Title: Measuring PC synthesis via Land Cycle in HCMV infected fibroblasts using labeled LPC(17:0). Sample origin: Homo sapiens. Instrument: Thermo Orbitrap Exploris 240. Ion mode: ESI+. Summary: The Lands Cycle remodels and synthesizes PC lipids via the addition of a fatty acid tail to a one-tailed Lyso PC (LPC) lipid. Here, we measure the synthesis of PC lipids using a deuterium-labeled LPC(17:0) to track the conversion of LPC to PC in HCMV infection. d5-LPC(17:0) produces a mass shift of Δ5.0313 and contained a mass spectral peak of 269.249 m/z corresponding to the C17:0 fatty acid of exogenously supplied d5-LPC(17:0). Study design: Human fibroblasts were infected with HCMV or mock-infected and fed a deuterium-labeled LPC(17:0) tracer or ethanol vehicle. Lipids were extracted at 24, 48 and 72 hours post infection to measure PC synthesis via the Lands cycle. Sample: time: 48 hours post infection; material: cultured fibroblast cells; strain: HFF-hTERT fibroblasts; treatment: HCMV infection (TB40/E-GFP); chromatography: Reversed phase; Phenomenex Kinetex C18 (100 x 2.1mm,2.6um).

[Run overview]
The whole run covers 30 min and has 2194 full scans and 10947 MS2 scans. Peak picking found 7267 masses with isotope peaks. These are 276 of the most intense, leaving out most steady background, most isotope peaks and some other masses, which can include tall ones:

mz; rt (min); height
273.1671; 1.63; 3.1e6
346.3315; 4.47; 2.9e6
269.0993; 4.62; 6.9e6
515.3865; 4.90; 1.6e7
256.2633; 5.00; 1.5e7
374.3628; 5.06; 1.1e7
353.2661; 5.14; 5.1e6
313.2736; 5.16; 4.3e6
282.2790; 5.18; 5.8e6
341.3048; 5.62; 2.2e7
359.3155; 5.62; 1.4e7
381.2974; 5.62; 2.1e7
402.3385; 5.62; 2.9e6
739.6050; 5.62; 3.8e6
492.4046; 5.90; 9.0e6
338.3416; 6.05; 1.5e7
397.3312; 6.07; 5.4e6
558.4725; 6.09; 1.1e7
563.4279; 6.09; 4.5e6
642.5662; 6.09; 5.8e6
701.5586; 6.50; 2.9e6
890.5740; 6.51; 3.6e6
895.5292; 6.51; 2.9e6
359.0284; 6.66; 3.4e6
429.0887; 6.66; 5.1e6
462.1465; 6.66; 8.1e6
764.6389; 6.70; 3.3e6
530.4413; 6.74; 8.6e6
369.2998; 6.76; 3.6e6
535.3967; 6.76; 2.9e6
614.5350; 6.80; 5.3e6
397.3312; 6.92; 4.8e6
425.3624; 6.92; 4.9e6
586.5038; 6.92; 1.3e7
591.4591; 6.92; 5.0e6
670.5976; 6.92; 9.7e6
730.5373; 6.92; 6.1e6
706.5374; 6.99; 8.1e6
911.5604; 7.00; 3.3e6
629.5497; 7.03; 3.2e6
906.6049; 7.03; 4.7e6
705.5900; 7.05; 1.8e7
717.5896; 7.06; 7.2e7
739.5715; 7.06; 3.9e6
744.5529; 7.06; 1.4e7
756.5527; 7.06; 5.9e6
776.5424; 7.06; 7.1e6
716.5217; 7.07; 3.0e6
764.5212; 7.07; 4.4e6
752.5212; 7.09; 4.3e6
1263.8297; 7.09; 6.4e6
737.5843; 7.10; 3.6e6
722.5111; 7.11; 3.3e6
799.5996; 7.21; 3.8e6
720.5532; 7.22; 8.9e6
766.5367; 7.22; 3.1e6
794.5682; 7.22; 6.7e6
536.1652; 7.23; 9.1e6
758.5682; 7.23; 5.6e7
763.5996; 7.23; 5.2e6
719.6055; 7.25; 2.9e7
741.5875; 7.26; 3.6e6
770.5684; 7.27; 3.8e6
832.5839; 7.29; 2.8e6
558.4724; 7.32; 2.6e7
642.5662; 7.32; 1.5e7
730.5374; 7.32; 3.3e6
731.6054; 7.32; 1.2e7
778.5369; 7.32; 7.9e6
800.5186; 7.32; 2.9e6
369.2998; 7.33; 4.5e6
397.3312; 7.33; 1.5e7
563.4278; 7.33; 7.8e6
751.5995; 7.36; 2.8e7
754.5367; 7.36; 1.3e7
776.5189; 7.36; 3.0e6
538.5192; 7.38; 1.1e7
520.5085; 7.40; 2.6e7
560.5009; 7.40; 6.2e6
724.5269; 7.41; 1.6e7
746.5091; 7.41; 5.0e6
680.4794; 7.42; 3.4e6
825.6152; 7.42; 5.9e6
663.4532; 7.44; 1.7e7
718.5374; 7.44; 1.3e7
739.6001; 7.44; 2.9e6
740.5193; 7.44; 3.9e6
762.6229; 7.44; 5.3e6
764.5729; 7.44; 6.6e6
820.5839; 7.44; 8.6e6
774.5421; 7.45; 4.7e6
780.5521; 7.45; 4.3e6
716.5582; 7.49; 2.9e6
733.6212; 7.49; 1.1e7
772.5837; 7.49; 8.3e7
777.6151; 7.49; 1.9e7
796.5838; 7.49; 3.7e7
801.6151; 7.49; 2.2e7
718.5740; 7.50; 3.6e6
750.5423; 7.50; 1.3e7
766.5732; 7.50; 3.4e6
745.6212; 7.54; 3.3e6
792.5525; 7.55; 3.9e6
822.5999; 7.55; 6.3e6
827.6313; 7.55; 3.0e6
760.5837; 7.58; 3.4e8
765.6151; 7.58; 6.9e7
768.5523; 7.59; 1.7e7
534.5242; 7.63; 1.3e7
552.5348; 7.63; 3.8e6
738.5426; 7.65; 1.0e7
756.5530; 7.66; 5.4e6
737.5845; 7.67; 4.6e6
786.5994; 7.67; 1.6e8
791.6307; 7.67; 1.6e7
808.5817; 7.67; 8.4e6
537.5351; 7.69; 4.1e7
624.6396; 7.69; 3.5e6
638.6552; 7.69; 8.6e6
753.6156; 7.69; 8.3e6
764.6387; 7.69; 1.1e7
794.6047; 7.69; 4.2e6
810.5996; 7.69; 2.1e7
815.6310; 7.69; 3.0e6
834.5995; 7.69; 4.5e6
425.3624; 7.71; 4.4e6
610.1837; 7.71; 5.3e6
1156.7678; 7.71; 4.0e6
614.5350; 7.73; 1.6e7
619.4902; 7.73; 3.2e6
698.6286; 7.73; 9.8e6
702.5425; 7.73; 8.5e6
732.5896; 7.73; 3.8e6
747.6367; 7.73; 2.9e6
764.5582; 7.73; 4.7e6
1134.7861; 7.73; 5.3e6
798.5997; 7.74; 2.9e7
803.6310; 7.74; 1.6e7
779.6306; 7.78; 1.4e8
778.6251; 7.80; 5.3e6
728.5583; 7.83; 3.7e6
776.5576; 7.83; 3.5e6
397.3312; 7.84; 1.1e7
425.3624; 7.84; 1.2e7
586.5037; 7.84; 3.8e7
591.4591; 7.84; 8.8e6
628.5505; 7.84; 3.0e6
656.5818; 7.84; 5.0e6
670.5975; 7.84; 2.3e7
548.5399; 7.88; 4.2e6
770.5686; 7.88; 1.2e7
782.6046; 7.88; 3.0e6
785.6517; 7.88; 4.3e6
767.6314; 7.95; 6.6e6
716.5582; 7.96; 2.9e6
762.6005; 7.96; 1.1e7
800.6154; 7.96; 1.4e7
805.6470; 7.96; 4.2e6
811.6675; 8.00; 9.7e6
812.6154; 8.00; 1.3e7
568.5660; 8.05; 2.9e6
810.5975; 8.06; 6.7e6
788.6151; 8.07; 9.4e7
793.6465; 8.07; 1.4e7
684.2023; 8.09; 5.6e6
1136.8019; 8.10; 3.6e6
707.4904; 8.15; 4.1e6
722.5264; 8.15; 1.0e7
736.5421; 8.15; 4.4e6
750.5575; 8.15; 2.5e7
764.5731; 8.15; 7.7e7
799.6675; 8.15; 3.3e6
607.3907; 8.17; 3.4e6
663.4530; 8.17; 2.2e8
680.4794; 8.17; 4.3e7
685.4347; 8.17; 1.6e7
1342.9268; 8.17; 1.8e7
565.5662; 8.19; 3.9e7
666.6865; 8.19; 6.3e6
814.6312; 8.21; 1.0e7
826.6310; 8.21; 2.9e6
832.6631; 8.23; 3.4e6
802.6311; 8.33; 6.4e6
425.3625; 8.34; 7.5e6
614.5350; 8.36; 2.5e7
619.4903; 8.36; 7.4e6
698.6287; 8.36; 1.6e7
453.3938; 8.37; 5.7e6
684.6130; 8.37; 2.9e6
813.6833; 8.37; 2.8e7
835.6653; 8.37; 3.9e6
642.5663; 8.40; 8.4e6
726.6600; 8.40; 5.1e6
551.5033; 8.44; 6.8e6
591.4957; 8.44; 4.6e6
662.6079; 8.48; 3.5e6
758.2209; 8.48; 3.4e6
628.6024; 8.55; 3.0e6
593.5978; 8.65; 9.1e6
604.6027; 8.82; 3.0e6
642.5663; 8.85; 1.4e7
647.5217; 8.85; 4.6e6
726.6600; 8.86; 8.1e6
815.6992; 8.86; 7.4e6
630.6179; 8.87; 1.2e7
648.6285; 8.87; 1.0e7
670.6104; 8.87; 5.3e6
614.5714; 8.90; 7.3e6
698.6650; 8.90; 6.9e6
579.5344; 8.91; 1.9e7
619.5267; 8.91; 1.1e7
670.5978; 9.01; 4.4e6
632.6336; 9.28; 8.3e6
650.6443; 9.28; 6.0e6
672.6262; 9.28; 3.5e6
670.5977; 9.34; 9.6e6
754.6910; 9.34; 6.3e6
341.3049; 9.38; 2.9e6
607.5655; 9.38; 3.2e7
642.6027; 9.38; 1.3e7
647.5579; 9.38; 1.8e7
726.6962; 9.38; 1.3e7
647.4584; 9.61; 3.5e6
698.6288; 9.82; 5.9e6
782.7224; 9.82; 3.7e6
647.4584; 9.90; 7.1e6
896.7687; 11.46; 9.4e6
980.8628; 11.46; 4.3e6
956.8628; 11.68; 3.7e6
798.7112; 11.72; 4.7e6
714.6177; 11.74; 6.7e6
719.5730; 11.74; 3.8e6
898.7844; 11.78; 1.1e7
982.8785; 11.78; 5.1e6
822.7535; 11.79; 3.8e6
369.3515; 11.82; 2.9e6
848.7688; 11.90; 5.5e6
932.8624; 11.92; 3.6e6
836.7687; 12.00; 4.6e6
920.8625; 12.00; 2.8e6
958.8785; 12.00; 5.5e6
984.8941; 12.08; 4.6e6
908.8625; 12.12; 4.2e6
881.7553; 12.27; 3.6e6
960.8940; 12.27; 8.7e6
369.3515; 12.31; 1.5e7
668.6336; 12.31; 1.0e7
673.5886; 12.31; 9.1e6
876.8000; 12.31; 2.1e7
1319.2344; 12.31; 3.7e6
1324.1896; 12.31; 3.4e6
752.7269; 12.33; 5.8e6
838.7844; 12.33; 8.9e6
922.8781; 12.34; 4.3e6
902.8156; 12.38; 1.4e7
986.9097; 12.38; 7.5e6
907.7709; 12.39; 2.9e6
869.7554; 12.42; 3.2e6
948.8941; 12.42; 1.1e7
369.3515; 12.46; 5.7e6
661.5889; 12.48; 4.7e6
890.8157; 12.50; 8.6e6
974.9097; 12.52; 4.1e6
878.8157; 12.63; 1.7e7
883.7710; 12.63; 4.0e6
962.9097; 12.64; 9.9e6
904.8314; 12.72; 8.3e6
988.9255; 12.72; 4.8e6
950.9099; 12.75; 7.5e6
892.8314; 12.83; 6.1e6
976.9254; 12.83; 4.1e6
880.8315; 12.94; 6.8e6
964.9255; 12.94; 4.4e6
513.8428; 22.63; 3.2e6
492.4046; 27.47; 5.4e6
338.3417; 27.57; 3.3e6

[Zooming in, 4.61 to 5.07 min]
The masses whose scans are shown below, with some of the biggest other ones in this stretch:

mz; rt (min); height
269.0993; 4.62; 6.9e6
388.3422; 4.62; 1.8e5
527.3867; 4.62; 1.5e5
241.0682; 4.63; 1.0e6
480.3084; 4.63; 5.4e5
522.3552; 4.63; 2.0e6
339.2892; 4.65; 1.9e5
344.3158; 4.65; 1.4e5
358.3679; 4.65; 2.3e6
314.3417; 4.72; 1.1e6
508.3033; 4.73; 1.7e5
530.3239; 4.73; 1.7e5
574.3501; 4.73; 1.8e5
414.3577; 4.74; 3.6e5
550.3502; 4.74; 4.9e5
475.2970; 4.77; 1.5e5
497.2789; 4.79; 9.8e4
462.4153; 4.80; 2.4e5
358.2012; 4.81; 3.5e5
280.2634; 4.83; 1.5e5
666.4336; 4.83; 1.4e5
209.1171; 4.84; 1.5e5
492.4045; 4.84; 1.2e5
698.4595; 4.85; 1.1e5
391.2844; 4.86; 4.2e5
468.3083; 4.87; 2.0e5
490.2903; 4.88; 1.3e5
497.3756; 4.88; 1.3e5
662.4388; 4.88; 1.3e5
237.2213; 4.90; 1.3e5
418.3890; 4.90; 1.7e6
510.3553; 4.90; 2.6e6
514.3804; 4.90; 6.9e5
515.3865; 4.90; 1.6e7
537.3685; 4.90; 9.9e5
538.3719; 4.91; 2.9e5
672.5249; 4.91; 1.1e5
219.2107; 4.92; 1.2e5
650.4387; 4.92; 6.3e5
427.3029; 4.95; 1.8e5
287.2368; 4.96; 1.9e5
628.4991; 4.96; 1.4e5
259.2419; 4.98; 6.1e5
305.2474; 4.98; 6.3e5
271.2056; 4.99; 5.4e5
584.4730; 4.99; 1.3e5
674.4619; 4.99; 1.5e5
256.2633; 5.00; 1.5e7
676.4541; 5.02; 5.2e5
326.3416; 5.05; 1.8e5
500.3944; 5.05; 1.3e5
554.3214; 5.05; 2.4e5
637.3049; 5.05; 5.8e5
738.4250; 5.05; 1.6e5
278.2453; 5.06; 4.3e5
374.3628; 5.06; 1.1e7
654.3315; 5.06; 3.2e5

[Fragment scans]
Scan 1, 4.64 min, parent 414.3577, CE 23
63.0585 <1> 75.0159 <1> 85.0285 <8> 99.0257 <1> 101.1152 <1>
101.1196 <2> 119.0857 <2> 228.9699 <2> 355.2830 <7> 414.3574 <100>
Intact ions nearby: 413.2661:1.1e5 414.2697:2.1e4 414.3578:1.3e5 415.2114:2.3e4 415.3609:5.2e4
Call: Best ion formula, uncertain: C24H48NO4+.

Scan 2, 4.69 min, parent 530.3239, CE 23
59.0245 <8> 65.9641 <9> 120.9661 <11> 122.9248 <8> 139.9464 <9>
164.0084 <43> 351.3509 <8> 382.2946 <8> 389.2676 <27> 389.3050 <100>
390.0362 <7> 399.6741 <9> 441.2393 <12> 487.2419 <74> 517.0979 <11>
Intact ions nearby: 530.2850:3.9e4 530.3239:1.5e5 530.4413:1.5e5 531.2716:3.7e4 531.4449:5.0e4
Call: Best ion formula, uncertain: C27H49NO7P+. The spectrum may be mixed.

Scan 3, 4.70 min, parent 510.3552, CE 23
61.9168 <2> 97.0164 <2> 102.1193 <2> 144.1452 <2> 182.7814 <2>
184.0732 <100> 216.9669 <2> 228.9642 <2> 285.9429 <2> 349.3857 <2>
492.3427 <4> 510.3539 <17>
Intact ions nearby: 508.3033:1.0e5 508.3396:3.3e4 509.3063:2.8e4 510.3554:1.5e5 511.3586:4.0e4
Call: Ion formula C25H53NO7P+; adduct and structure open.
Assigned peaks:
- 184.0732: C5H15NO4P+
- 510.3539: precursor

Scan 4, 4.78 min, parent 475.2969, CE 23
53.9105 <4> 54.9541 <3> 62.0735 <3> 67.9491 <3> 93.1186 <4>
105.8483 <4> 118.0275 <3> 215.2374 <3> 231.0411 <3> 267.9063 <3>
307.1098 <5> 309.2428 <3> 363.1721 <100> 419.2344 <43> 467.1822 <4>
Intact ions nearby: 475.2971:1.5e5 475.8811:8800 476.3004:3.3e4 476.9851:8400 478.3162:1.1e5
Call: [M+H]+ of C28H43O4P; best candidate, uncertain: bis(2,4-ditert-butylphenyl) hydrogen phosphate, CC(C)(C)c1ccc(OP(=O)(O)Oc2ccc(C(C)(C)C)cc2C(C)(C)C)c(C(C)(C)C)c1. Class: Organic phosphoric acids and derivatives.
Candidates for C28H43O4P [M+H]+, with the chance of each:
- bis(2,4-ditert-butylphenyl) hydrogen phosphate, CC(C)(C)c1ccc(OP(=O)(O)Oc2ccc(C(C)(C)C)cc2C(C)(C)C)c(C(C)(C)C)c1 (53%)
- something else (47%)
Assigned peaks:
- 307.1098: C16H20O4P+
- 363.1721: C20H28O4P+
- 419.2344: C24H36O4P+ loss of C4H8

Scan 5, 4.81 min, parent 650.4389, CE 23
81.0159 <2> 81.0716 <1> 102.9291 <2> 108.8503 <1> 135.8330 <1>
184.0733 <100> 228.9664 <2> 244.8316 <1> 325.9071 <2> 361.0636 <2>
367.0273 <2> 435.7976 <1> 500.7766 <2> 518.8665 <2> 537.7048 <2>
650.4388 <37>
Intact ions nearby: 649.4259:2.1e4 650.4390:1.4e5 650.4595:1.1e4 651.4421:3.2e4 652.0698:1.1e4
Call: Lipid PC 25:1;O (C33H64NO9P, [M+H]+); chains and positions are not fixed.
Assigned peaks:
- 184.0733: C5H15NO4P+
- 650.4388: precursor

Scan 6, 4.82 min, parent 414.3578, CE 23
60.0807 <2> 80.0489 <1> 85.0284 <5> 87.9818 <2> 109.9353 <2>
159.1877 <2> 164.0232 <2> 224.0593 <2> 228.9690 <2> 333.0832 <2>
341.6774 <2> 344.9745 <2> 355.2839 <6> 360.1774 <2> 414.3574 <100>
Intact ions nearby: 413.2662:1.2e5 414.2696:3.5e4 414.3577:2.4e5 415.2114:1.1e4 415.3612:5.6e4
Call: Level 3: CAR 17:0 | C24H47NO4 | [M+H]+.
Assigned peaks:
- 60.0807: C3H10N+
- 80.0489: C5H6N+
- 85.0284: C4H5O2+
- 355.2839: C21H39O4+ loss of C3H9N
- 414.3574: precursor

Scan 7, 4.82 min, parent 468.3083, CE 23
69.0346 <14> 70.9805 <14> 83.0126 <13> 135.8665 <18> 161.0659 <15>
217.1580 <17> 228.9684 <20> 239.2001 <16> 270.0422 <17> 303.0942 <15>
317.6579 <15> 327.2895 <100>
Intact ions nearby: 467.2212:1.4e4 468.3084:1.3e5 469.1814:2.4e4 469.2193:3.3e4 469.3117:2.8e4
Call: LPE 17:0, C22H46NO7P, [M+H]+; lysophosphatidylethanolamine by its class-specific fragments.
Assigned peaks:
- 83.0126: C4H3O2+
- 217.1580: C15H21O+
- 239.2001: C15H27O2+
- 327.2895: C20H39O3+

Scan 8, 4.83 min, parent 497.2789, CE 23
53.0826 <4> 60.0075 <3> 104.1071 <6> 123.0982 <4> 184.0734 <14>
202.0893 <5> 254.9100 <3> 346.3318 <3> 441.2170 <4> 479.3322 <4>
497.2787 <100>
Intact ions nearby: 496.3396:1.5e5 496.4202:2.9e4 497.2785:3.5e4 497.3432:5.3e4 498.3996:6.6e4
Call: Elutes with scan 4, and the two masses fit one molecule, C28H43O4P, as [M+H]+ there and [M+Na]+ here. From this scan alone: No confident formula. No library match. The spectrum may be mixed.

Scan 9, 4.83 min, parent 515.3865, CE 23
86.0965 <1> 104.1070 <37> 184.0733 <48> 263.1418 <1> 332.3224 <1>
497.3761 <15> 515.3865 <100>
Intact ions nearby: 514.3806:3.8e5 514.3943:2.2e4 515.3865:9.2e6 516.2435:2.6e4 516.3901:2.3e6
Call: Losses from the precursor: H2O to 497.3761. Tentative formulas, best first: C28H55N2O4S+, score 0.43. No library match.

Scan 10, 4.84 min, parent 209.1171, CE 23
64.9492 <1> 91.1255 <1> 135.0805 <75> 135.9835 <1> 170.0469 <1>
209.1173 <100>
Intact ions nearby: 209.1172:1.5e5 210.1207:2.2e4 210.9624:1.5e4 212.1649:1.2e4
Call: Ion formula C12H17O3+; adduct and structure open.
Candidates for C12H16O3 [M+H]+, with the chance of each:
- ethyl 2-(4-methoxyphenyl)propanoate, CCOC(=O)C(C)c1ccc(OC)cc1 (10%)
- something else (90%)
Assigned peaks:
- 135.0805: C9H11O+ loss of C3H6O2
- 209.1173: precursor

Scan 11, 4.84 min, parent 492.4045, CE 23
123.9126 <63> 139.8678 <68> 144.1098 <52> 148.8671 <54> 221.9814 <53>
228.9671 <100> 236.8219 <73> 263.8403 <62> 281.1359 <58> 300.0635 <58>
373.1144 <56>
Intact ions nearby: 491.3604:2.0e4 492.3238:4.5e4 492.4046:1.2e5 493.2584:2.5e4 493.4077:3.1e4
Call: Best ion formula, uncertain: C30H54NO4+. A better scan would help confirm this. Much of the strong signal is not assigned to this ion.

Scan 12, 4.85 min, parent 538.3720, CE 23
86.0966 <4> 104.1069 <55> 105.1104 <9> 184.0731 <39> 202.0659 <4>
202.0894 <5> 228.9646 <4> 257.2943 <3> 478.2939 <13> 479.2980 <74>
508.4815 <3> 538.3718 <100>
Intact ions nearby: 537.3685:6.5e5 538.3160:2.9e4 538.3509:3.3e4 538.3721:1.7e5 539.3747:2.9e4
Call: Losses from the precursor: C3H9N to 479.2980. No confident formula. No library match.

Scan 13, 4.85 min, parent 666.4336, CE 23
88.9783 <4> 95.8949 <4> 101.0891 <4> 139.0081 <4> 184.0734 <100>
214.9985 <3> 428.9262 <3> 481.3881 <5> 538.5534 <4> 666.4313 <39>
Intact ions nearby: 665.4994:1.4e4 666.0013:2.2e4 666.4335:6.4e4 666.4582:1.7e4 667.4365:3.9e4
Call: Tentatively the lipid PC 25:1;O2 (C33H64NO10P, [M+H]+).
Assigned peaks:
- 184.0734: C5H15NO4P+
- 481.3881: C29H53O5+
- 666.4313: precursor

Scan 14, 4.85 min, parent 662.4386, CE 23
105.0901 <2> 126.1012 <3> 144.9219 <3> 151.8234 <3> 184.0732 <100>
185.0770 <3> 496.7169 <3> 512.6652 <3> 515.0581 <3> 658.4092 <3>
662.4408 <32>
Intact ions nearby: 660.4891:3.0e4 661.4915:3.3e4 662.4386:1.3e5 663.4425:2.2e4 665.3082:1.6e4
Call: Best ion formula, uncertain: C34H65NO9P+.
Assigned peaks:
- 184.0732: C5H15NO4P+
- 662.4408: precursor

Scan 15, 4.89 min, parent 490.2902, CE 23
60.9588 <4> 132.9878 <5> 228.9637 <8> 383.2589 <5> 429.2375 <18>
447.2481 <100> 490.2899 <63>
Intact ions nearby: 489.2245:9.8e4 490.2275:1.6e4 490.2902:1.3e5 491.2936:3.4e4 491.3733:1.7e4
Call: Comes out with scan 7, and the two masses fit one molecule, C22H46NO7P, as [M+H]+ there and [M+Na]+ here. Tentatively the lipid LPE 17:0 (C22H46NO7P, [M+Na]+).
Assigned peaks:
- 429.2375: C20H39NaO6P+ loss of C2H7NO
- 447.2481: C20H41NaO7P+ loss of C2H5N
- 490.2899: precursor

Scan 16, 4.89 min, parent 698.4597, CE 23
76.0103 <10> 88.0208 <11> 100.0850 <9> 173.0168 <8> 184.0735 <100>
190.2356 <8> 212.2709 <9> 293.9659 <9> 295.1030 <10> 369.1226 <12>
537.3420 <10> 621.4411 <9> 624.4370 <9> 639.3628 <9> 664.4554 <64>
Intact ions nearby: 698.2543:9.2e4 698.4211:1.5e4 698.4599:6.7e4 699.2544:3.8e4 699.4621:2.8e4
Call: Best ion formula, uncertain: C34H69NO11P+. Another ion of the same compound would help confirm this. The spectrum may be mixed.
Assigned peaks:
- 184.0735: C5H15NO4P+

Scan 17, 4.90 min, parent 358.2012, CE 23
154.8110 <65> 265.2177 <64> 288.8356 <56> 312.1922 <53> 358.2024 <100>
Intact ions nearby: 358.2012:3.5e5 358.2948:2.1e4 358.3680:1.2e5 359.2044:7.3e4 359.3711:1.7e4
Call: Best ion formula, uncertain: C21H28NO4+. A better scan would help confirm this.

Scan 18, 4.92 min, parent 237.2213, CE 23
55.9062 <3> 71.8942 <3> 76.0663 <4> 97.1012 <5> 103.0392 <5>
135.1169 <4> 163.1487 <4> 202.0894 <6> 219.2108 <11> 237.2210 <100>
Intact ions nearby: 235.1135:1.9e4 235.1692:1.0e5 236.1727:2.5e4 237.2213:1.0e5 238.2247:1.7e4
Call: Best ion formula, uncertain: C16H29O+.
Candidates for C16H28O [M+H]+, with the chance of each:
- 4-cadinen-11,13-diol, CCC(C)(O)C1CCC(C)C2CCC(C)=CC21 (10%)
- something else (90%)
Assigned peaks:
- 97.1012: C7H13+
- 135.1169: C10H15+
- 163.1487: C12H19+ loss of C4H10O
- 219.2108: C16H27+ loss of H2O
- 237.2210: precursor

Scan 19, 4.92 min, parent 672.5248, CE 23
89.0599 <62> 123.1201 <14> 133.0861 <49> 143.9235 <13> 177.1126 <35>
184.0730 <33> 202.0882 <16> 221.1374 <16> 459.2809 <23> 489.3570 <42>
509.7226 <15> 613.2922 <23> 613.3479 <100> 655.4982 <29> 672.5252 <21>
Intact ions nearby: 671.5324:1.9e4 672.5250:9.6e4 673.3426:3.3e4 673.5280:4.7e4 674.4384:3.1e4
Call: Losses from the precursor: NH3 to 655.4982. No confident formula. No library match.

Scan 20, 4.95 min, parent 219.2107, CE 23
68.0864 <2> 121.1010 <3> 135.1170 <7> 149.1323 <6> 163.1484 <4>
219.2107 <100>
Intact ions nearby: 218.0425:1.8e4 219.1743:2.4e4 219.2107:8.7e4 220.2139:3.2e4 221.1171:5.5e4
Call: Elutes with scan 18, which has this ion among its fragments, so it may be a piece formed before the scan. Without that clue: Ion formula C16H27+; adduct and structure open.
Assigned peaks:
- 121.1010: C9H13+ loss of C7H14
- 135.1170: C10H15+ loss of C6H12
- 149.1323: C11H17+ loss of C5H10
- 163.1484: C12H19+ loss of C4H8
- 219.2107: precursor

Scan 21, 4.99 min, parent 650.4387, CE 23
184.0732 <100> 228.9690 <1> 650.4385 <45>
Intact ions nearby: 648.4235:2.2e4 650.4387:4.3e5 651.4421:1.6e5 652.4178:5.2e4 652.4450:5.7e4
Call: Ion formula C33H65NO9P+; adduct and structure open. A better scan would help confirm this.
Assigned peaks:
- 184.0732: C5H15NO4P+
- 650.4385: precursor

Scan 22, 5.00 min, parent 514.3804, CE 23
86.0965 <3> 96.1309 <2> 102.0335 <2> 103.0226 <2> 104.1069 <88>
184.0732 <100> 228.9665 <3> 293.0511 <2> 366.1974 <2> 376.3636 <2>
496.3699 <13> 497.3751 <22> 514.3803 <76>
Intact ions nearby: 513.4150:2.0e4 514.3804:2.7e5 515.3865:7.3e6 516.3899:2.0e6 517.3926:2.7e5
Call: Losses from the precursor: H2O to 496.3699. No confident formula. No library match.

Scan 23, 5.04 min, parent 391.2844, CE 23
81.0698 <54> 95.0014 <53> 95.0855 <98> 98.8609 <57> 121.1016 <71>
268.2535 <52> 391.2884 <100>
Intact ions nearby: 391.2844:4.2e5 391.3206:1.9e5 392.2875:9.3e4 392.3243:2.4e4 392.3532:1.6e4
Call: Best ion formula, uncertain: C24H39O4+.
Candidates for C24H38O4 [M+H]+, with the chance of each:
- Garcinielliptone o, COC(=O)C1(CC=C(C)C)CC(CC=C(C)C)C(C)(C)C(C(=O)C(C)C)C1=O (20%)
- CC(C(O)=C(O)C(=O)O)C1CCC2C3CCC4CCCCC4(C)C3CCC12C (4%)
- something else (76%)
Assigned peaks:
- 81.0698: C6H9+
- 95.0855: C7H11+
- 121.1016: C9H13+
- 391.2884: precursor

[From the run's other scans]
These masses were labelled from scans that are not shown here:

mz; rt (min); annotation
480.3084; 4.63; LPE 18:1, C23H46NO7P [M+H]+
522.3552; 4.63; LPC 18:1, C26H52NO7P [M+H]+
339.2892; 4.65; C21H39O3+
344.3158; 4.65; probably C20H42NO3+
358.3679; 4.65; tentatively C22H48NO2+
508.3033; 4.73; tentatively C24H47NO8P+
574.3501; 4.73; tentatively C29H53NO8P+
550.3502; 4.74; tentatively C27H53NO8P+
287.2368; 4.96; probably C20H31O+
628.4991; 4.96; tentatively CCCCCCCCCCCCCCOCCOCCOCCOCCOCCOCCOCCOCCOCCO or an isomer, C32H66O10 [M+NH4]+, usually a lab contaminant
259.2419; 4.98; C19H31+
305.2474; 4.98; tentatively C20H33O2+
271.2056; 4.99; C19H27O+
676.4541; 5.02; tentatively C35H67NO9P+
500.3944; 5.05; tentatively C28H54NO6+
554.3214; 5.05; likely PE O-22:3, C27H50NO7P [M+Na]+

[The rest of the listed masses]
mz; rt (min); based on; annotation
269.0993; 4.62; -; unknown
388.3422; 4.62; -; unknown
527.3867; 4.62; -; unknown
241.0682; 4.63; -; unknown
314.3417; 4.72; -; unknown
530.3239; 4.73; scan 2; tentatively C27H49NO7P+ (the spectrum may be mixed)
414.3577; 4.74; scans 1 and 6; CAR 17:0, C24H47NO4 [M+H]+
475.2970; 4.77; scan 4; tentatively bis(2,4-ditert-butylphenyl) hydrogen phosphate, C28H43O4P [M+H]+, usually a lab contaminant
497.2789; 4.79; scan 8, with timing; probably [M+Na]+ of the molecule that gives 475.2970 (C28H43O4P), usually a lab contaminant
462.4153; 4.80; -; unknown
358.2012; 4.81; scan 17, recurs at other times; tentatively C21H28NO4+ (perhaps background, or a peak's tail)
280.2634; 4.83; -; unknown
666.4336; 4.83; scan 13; tentatively PC 25:1;O2, C33H64NO10P [M+H]+
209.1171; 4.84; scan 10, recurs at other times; C12H17O3+ (perhaps background, or a peak's tail)
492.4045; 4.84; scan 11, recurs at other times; tentatively C30H54NO4+ (the spectrum may be mixed) (perhaps background, or a peak's tail)
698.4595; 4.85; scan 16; tentatively C34H69NO11P+ (the spectrum may be mixed)
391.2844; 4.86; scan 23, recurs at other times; tentatively C24H39O4+ (perhaps background, or a peak's tail)
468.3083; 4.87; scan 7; LPE 17:0, C22H46NO7P [M+H]+
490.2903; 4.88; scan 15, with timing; probably [M+Na]+ of the molecule that gives 468.3083 (LPE 17:0)
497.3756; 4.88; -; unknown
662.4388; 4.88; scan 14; tentatively C34H65NO9P+
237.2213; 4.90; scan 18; tentatively C16H29O+
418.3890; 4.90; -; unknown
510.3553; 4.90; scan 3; C25H53NO7P+
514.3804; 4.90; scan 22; unknown
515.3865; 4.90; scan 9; unknown
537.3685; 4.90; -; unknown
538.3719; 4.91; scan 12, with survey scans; probably an isotope peak of 537.3685
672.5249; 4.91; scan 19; unknown
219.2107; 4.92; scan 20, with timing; C16H27+, probably an in-source fragment of the molecule that gives 237.2213 (tentatively C16H29O+)
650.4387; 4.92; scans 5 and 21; PC 25:1;O, C33H64NO9P [M+H]+
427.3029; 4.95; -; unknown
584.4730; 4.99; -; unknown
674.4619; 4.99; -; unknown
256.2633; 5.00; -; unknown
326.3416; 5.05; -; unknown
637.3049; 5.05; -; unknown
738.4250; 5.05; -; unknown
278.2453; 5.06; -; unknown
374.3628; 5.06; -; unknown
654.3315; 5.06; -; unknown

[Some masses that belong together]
- At 4.77 min, 2 masses probably come from one molecule, tentatively bis(2,4-ditert-butylphenyl) hydrogen phosphate (C28H43O4P), usually a lab contaminant: 475.2970 [M+H]+ and 497.2789 [M+Na]+.
- At 4.87 min, 2 masses probably come from one molecule, LPE 17:0 (C22H46NO7P): 468.3083 [M+H]+ and 490.2903 [M+Na]+.